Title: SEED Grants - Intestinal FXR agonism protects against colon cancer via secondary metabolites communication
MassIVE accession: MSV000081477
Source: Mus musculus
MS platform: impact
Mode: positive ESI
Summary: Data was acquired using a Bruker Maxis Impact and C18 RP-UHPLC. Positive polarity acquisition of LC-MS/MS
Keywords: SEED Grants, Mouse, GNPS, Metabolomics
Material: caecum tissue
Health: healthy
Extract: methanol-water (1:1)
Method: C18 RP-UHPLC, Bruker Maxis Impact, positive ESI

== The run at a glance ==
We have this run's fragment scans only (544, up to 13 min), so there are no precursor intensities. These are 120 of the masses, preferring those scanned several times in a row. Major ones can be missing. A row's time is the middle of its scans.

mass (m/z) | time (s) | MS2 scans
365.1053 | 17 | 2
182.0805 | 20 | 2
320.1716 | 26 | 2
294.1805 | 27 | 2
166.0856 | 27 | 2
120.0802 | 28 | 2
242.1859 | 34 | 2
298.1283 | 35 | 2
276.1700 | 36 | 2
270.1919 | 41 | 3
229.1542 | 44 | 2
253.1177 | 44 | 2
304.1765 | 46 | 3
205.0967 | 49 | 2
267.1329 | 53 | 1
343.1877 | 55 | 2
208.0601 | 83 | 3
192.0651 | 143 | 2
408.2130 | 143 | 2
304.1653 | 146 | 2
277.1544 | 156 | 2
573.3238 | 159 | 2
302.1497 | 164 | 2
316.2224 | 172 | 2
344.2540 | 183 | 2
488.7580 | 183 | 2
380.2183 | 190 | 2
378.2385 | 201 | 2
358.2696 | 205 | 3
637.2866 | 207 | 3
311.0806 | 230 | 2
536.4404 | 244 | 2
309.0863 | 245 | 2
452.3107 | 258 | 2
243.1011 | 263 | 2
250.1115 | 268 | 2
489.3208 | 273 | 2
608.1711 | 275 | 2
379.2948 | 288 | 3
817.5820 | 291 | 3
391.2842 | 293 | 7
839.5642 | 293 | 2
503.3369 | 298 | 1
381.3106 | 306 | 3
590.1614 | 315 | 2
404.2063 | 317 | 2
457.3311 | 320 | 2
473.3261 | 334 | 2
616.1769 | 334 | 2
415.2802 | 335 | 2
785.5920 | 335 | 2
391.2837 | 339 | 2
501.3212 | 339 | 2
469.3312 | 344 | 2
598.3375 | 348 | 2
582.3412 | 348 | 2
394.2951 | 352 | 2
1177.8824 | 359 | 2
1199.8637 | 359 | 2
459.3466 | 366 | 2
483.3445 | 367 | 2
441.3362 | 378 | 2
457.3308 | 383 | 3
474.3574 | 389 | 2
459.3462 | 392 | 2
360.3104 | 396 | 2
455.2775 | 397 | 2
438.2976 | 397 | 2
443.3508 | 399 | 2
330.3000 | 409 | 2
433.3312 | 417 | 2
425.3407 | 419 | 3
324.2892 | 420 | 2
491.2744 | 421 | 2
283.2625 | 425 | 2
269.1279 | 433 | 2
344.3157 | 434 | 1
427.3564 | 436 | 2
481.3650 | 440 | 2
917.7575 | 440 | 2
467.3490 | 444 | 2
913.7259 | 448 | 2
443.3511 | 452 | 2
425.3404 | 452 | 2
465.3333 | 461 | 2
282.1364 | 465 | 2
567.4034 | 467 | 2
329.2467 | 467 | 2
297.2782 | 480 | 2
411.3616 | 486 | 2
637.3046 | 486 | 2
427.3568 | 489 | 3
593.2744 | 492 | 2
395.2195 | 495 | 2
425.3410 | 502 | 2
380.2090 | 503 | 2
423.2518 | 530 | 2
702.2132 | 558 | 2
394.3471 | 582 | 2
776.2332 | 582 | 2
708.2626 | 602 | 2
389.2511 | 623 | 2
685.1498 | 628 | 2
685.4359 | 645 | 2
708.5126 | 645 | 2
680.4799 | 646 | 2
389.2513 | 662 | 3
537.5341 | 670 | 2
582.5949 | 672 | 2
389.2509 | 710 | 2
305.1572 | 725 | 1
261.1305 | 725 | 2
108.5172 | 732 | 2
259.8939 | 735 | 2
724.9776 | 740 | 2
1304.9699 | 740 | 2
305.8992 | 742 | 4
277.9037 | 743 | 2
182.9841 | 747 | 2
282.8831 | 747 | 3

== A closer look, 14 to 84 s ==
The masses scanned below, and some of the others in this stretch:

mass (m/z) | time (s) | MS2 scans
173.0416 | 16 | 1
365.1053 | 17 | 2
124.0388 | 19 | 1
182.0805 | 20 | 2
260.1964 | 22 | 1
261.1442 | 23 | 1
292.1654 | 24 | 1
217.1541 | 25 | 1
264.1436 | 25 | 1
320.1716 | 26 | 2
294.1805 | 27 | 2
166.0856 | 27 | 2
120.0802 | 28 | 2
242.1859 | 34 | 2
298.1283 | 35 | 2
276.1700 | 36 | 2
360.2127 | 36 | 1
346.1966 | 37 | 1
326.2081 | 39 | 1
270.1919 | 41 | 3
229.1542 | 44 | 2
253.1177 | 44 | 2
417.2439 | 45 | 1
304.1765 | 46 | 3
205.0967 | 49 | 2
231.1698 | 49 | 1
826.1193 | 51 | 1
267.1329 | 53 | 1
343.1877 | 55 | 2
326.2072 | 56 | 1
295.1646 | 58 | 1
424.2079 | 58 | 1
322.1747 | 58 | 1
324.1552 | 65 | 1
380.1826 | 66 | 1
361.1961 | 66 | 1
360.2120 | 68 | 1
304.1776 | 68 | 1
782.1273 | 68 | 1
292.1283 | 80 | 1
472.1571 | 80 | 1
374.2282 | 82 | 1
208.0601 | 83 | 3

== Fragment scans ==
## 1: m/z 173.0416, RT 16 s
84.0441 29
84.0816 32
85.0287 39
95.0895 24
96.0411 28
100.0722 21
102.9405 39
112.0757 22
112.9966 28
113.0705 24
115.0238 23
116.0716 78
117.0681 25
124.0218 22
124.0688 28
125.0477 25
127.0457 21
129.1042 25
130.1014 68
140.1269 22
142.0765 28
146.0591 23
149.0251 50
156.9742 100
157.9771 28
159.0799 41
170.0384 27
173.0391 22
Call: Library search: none. Formula: undetermined.

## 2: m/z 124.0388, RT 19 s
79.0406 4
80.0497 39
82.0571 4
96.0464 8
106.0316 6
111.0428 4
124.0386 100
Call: [M+H]+ of C6H5NO2, probably nicotinic acid, O=C(O)c1cccnc1. (p = 0.85). Likely class: Pyridines and derivatives.
Peaks:
- 79.0406: C5H5N+•
- 80.0497: C5H6N+ loss of CO2
- 124.0386: C6H6NO2+ (precursor)
Possible structures for C6H5NO2 [M+H]+ (probability):
- nicotinic acid, O=C(O)c1cccnc1 (0.85)
- something else (0.15)

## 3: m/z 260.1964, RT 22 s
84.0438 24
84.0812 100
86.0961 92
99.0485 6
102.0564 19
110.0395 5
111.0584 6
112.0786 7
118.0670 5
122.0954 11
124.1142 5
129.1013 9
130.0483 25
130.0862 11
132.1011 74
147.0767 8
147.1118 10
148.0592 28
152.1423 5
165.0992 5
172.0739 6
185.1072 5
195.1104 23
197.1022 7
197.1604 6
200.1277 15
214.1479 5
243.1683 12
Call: [M+H]+ of C12H25N3O3; a weak lead is Lysyl-Isoleucine, CCC(C)C(NC(=O)C(N)CCCCN)C(=O)O or something close to it. (p = 0.59). Likely class: Carboxylic acids and derivatives.
Peaks:
- 84.0438: C4H6NO+
- 84.0812: C5H10N+
- 86.0961: C5H12N+
- 122.0954: C8H12N+
- 129.1013: C6H13N2O+
- 130.0862: C6H12NO2+
- 132.1011: C6H14NO2+
- 147.0767: C5H11N2O3+
- 147.1118: C6H15N2O2+
- 152.1423: C10H18N+
- 200.1277: C10H18NO3+ loss of C2H8N2

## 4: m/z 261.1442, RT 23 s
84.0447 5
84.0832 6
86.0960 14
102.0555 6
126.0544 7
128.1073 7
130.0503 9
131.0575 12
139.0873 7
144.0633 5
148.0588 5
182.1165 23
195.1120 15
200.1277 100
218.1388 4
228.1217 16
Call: Tentative composition C11H21N2O5+. (p = 0.86).
Peaks:
- 84.0447: C4H6NO+
- 86.0960: C5H12N+
- 102.0555: C4H8NO2+
- 126.0544: C6H8NO2+
- 128.1073: C7H14NO+
- 130.0503: C5H8NO3+
- 182.1165: C10H16NO2+ loss of CH5NO3
- 195.1120: C10H15N2O2+
- 200.1277: C10H18NO3+ loss of CH3NO2
- 218.1388: C10H20NO4+ loss of HNCO

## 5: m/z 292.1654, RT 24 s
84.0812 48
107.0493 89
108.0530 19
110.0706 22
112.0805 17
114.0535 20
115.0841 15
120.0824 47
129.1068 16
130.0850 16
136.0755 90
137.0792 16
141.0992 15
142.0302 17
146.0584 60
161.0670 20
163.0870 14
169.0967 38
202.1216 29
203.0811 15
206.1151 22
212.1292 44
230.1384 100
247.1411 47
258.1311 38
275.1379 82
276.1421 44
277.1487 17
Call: Tentative composition C15H22N3O3+.

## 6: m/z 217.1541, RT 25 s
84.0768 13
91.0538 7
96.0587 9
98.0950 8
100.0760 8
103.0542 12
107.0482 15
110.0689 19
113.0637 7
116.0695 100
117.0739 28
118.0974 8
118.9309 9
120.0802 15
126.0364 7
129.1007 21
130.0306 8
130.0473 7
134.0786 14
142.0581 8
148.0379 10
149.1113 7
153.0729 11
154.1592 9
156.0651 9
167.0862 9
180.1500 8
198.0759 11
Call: Tentative composition C10H21N2O3+. (p = 0.52).
Peaks:
- 91.0538: C7H7+
- 98.0950: C6H12N+
- 100.0760: C5H10NO+
- 103.0542: C8H7+
- 107.0482: C7H7O+
- 116.0695: C5H10NO2+
- 120.0802: C8H10N+
- 129.1007: C6H13N2O+ loss of C4H8O2

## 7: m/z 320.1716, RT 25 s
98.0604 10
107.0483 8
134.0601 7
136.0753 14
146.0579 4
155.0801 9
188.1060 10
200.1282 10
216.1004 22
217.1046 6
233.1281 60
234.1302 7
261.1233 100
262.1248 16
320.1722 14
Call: [M+H]+ of C15H21N5O3; a weak lead is N=C(N)NCCCC1NC(=O)C(Cc2ccc(O)cc2)NC1=O or something close to it. (p = 0.65).
Peaks:
- 98.0604: C5H8NO+
- 107.0483: C7H7O+
- 134.0601: C8H8NO+
- 136.0753: C8H10NO+
- 155.0801: C7H11N2O2+
- 188.1060: C12H14NO+
- 200.1282: C10H18NO3+
- 216.1004: C13H14NO2+
- 233.1281: C13H17N2O2+ loss of C2H5N3O
- 261.1233: C14H17N2O3+ loss of CH5N3
- 320.1722: C15H22N5O3+ (precursor)

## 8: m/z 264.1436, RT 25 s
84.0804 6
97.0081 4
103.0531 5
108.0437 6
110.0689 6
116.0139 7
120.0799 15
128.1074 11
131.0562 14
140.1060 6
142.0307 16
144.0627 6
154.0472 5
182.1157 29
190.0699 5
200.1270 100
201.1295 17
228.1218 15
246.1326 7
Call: Tentative composition C11H22NO6+. (p = 0.88).
Peaks:
- 84.0804: C5H10N+
- 103.0531: C8H7+
- 108.0437: C6H6NO+
- 120.0799: C8H10N+
- 128.1074: C7H14NO+
- 140.1060: C8H14NO+
- 190.0699: C7H12NO5+ loss of C4H10O
- 200.1270: C10H18NO3+ loss of CH2O2 + H2O
- 228.1218: C11H18NO4+ loss of 2 H2O
- 246.1326: C11H20NO5+ loss of H2O

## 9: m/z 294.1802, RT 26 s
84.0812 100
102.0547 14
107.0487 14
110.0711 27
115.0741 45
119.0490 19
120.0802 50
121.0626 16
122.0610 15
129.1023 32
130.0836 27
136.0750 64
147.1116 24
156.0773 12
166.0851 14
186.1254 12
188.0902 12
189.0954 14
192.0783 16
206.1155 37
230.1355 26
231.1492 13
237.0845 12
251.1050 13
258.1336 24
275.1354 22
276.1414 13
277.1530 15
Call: Ion C15H24N3O3+, likely [M+H]+ of C15H23N3O3; structure open. (p = 0.81). Likely class: Carboxylic acids and derivatives.
Peaks:
- 84.0812: C5H10N+
- 102.0547: C4H8NO2+
- 107.0487: C7H7O+
- 110.0711: C5H8N3+
- 115.0741: C6H11O2+
- 119.0490: C8H7O+
- 120.0802: C8H10N+
- 121.0626: C6H7N3+•
- 129.1023: C6H13N2O+
- 136.0750: C8H10NO+
- 147.1116: C6H15N2O2+
- 166.0851: C9H12NO2+
- 192.0783: C11H12O3+•
- 231.1492: C14H19N2O+ loss of CH5NO2
- 277.1530: C15H21N2O3+ loss of NH3
Possible structures for C15H23N3O3 [M+H]+ (probability):
- phenylalanyllysine, NCCCCC(NC(=O)C(N)Cc1ccccc1)C(=O)O (0.21)
- Lysylphenylalanine, NCCCCC(N)C(=O)NC(Cc1ccccc1)C(=O)O (0.18)
- something else (0.61)

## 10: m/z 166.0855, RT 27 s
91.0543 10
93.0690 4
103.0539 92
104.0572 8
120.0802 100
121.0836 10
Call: Tentatively Phenylalanine, NC(Cc1ccccc1)C(=O)O (C9H11NO2, [M+H]+). (p = 0.67).
Peaks:
- 91.0543: C7H7+ loss of C2H5NO2
- 93.0690: C7H9+ loss of C2H3NO2
- 103.0539: C8H7+ loss of CH5NO2
- 120.0802: C8H10N+ loss of CH2O2
Possible structures for C9H11NO2 [M+H]+ (probability):
- Phenylalanine, NC(Cc1ccccc1)C(=O)O (0.67)
- something else (0.33)

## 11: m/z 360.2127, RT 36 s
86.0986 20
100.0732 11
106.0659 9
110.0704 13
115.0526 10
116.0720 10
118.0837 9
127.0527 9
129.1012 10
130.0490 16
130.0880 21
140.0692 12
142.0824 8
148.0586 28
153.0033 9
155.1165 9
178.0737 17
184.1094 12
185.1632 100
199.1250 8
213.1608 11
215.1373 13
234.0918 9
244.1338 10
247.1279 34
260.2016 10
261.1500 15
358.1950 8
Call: Ion C16H30N3O6+, likely [M+H]+ of C16H29N3O6; structure open. (p = 0.77).
Peaks:
- 110.0704: C5H8N3+
- 127.0527: C10H7+
- 129.1012: C6H13N2O+
- 130.0490: C5H8NO3+
- 140.0692: C7H10NO2+
- 155.1165: C8H15N2O+
- 178.0737: C9H10N2O2+•
- 185.1632: C10H21N2O+
- 215.1373: C10H19N2O3+
- 247.1279: C10H19N2O5+

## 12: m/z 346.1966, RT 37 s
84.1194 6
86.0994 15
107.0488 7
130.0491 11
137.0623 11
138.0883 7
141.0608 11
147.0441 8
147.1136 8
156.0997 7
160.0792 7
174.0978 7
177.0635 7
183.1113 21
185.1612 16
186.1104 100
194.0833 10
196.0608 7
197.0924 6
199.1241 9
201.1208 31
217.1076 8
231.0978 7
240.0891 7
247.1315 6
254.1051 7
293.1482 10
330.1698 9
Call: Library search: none. Formula: undetermined. Small ions: 130.0491 C5H8NO3+, 107.0488 C7H7O+.

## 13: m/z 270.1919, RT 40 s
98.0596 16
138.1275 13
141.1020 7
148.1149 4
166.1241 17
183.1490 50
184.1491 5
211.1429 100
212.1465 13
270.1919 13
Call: [M+H]+ of C12H23N5O2; a weak lead is cyclo(L-Leu-Arg), CC(C)CC1NC(=O)C(CCCNC(=N)N)NC1=O or something close to it. (p = 0.60). Likely class: Carboxylic acids and derivatives.
Peaks:
- 98.0596: C5H8NO+
- 138.1275: C9H16N+
- 141.1020: C7H13N2O+
- 183.1490: C10H19N2O+ loss of C2H5N3O
- 211.1429: C11H19N2O2+ loss of CH5N3
- 270.1919: C12H24N5O2+ (precursor)

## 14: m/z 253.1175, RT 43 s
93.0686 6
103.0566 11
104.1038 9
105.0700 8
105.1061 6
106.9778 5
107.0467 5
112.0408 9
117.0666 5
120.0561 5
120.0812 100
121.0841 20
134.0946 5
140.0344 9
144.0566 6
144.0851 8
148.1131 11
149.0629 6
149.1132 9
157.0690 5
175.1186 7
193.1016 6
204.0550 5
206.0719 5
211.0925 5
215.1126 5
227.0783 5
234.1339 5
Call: Tentative composition C12H17N2O4+. (p = 0.56). Likely class: Carboxylic acids and derivatives.
Peaks:
- 93.0686: C7H9+
- 105.0700: C8H9+
- 120.0812: C8H10N+
- 140.0344: C6H6NO3+

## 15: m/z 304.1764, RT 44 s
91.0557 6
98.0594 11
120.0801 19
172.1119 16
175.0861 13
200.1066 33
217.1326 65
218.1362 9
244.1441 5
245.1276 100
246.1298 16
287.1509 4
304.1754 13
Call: Likely N=C(N)NCCCC1NC(=O)C(Cc2ccccc2)NC1=O or a close isomer (C15H21N5O2, [M+H]+). (p = 0.79). Likely class: Carboxylic acids and derivatives.
Peaks:
- 98.0594: C5H8NO+
- 120.0801: C8H10N+
- 172.1119: C12H14N+
- 175.0861: C10H11N2O+
- 200.1066: C13H14NO+
- 217.1326: C13H17N2O+ loss of C2H5N3O
- 244.1441: C14H18N3O+ loss of CH4N2O
- 245.1276: C14H17N2O2+ loss of CH5N3
- 304.1754: C15H22N5O2+ (precursor)

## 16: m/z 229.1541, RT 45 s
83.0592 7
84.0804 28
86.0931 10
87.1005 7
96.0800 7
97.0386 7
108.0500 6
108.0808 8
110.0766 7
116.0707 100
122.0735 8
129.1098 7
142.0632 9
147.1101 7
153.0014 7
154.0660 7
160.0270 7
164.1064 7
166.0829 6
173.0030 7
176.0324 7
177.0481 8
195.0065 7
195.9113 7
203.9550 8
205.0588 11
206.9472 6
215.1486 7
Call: Ion C11H21N2O3+, likely [M+H]+ of C11H20N2O3; structure open. (p = 0.87). Likely class: Carboxylic acids and derivatives.
Peaks:
- 83.0592: C4H7N2+
- 84.0804: C5H10N+
- 96.0800: C6H10N+
- 97.0386: C4H5N2O+
- 108.0808: C7H10N+
- 116.0707: C5H10NO2+
- 164.1064: C10H14NO+

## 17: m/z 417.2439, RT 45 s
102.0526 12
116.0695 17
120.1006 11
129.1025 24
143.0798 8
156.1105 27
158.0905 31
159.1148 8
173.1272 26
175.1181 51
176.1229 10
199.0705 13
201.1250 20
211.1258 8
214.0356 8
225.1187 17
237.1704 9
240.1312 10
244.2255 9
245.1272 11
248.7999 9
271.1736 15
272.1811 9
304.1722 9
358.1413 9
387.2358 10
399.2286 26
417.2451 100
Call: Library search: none. Formula: undetermined.

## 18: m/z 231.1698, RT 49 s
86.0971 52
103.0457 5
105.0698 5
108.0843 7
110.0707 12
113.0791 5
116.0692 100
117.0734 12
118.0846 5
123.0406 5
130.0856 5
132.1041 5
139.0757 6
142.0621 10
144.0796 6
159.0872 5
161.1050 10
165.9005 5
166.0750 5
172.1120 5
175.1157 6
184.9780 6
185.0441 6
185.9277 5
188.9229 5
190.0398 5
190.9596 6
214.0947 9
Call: Ion C11H23N2O3+, likely [M+H]+ of C11H22N2O3; structure open. (p = 0.82). Likely class: Carboxylic acids and derivatives.
Peaks:
- 105.0698: C8H9+
- 116.0692: C5H10NO2+
- 130.0856: C6H12NO2+
- 139.0757: C8H11O2+

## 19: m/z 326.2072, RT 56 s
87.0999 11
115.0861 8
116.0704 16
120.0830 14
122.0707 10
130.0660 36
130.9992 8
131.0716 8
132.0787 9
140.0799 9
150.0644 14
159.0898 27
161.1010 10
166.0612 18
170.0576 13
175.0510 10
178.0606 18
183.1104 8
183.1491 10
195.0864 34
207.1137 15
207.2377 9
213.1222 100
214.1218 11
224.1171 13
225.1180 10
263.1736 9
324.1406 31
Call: Ion C16H28N3O4+, likely [M+H]+ of C16H27N3O4; structure open. A better scan would help confirm this. (p = 0.88).
Peaks:
- 115.0861: C5H11N2O+
- 116.0704: C5H10NO2+
- 122.0707: C6H8N3+
- 166.0612: C7H8N3O2+
- 170.0576: C8H10O4+•
- 178.0606: C8H8N3O2+
- 183.1491: C10H19N2O+
- 213.1222: C10H17N2O3+
- 214.1218: C14H16NO+
- 224.1171: C14H14N3+
- 263.1736: C15H23N2O2+ loss of CH5NO2
Possible structures for C16H27N3O4 [M+H]+ (probability):
- Ile-Pro-Pro, CCC(C)C(N)C(=O)N1CCCC1C(=O)N1CCCC1C(=O)O (0.24)
- Leu-Pro-Pro, CC(C)CC(N)C(=O)N1CCCC1C(=O)N1CCCC1C(=O)O (0.18)
- something else (0.58)

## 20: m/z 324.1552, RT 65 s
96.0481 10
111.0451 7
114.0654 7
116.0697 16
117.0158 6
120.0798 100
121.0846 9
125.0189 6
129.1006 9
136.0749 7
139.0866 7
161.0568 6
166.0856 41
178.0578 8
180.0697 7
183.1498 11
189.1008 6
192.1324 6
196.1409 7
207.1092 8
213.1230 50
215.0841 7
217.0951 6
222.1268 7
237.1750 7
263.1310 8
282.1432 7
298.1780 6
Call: Tentative composition C15H22N3O5+. (p = 0.56).
Peaks:
- 114.0654: C4H8N3O+
- 116.0697: C5H10NO2+
- 120.0798: C8H10N+
- 136.0749: C8H10NO+
- 139.0866: C7H11N2O+
- 166.0856: C9H12NO2+
- 189.1008: C11H13N2O+
- 213.1230: C10H17N2O3+
- 282.1432: C13H20N3O4+ loss of C2H2O
Possible structures for C15H21N3O5 [M+H]+ (probability):
- Ala-Ser-Phe, CC(N)C(=O)NC(CO)C(=O)NC(Cc1ccccc1)C(=O)O (0.15)
- Ser-Ala-Phe, CC(NC(=O)C(N)CO)C(=O)NC(Cc1ccccc1)C(=O)O (0.05)
- Phe-Ser-Ala, CC(NC(=O)C(CO)NC(=O)C(N)Cc1ccccc1)C(=O)O (0.05)
- Ser-Phe-Ala, CC(NC(=O)C(Cc1ccccc1)NC(=O)C(N)CO)C(=O)O (0.04)
- something else (0.71)

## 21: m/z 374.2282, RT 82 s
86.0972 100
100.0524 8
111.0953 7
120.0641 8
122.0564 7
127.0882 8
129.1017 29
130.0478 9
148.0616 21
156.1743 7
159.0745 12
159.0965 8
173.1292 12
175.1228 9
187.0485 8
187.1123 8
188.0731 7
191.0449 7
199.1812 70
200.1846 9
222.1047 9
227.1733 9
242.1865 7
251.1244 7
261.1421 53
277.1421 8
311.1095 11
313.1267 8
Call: Tentative composition C17H32N3O6+.

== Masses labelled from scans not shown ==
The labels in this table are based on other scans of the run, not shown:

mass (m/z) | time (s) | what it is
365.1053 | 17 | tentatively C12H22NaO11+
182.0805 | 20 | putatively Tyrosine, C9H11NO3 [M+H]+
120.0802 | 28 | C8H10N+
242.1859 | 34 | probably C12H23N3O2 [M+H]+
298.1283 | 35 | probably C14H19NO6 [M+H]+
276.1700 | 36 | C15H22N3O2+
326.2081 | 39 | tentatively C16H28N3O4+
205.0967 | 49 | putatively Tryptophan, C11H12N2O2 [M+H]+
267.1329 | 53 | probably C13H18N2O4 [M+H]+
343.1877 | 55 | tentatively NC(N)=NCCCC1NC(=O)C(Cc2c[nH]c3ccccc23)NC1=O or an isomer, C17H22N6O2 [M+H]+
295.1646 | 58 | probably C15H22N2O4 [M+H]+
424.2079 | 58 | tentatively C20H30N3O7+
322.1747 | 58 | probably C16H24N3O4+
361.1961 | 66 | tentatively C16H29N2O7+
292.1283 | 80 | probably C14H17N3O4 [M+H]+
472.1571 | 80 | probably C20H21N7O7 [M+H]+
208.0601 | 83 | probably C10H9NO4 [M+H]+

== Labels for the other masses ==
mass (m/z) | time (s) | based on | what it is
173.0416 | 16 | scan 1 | no label
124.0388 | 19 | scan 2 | likely nicotinic acid, C6H5NO2 [M+H]+
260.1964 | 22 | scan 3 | tentatively Lysyl-Isoleucine or an isomer, C12H25N3O3 [M+H]+
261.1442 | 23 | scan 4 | tentatively C11H21N2O5+
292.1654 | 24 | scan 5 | tentatively C15H22N3O3+
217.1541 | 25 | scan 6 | tentatively C10H21N2O3+
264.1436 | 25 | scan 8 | tentatively C11H22NO6+
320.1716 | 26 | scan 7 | tentatively N=C(N)NCCCC1NC(=O)C(Cc2ccc(O)cc2)NC1=O or an isomer, C15H21N5O3 [M+H]+
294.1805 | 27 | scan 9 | probably C15H23N3O3 [M+H]+
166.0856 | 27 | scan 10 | tentatively Phenylalanine, C9H11NO2 [M+H]+
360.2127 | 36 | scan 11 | probably C16H29N3O6 [M+H]+
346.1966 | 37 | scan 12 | no label
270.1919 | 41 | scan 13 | tentatively cyclo(L-Leu-Arg) or an isomer, C12H23N5O2 [M+H]+
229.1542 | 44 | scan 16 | probably C11H20N2O3 [M+H]+
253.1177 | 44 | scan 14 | tentatively C12H17N2O4+
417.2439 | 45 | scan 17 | no label
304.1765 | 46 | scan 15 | likely N=C(N)NCCCC1NC(=O)C(Cc2ccccc2)NC1=O or an isomer, C15H21N5O2 [M+H]+
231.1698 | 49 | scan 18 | probably C11H22N2O3 [M+H]+
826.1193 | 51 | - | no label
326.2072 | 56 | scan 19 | probably C16H27N3O4 [M+H]+
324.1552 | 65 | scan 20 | tentatively C15H22N3O5+
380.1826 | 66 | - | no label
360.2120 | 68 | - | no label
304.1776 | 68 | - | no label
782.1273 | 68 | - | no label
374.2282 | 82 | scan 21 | tentatively C17H32N3O6+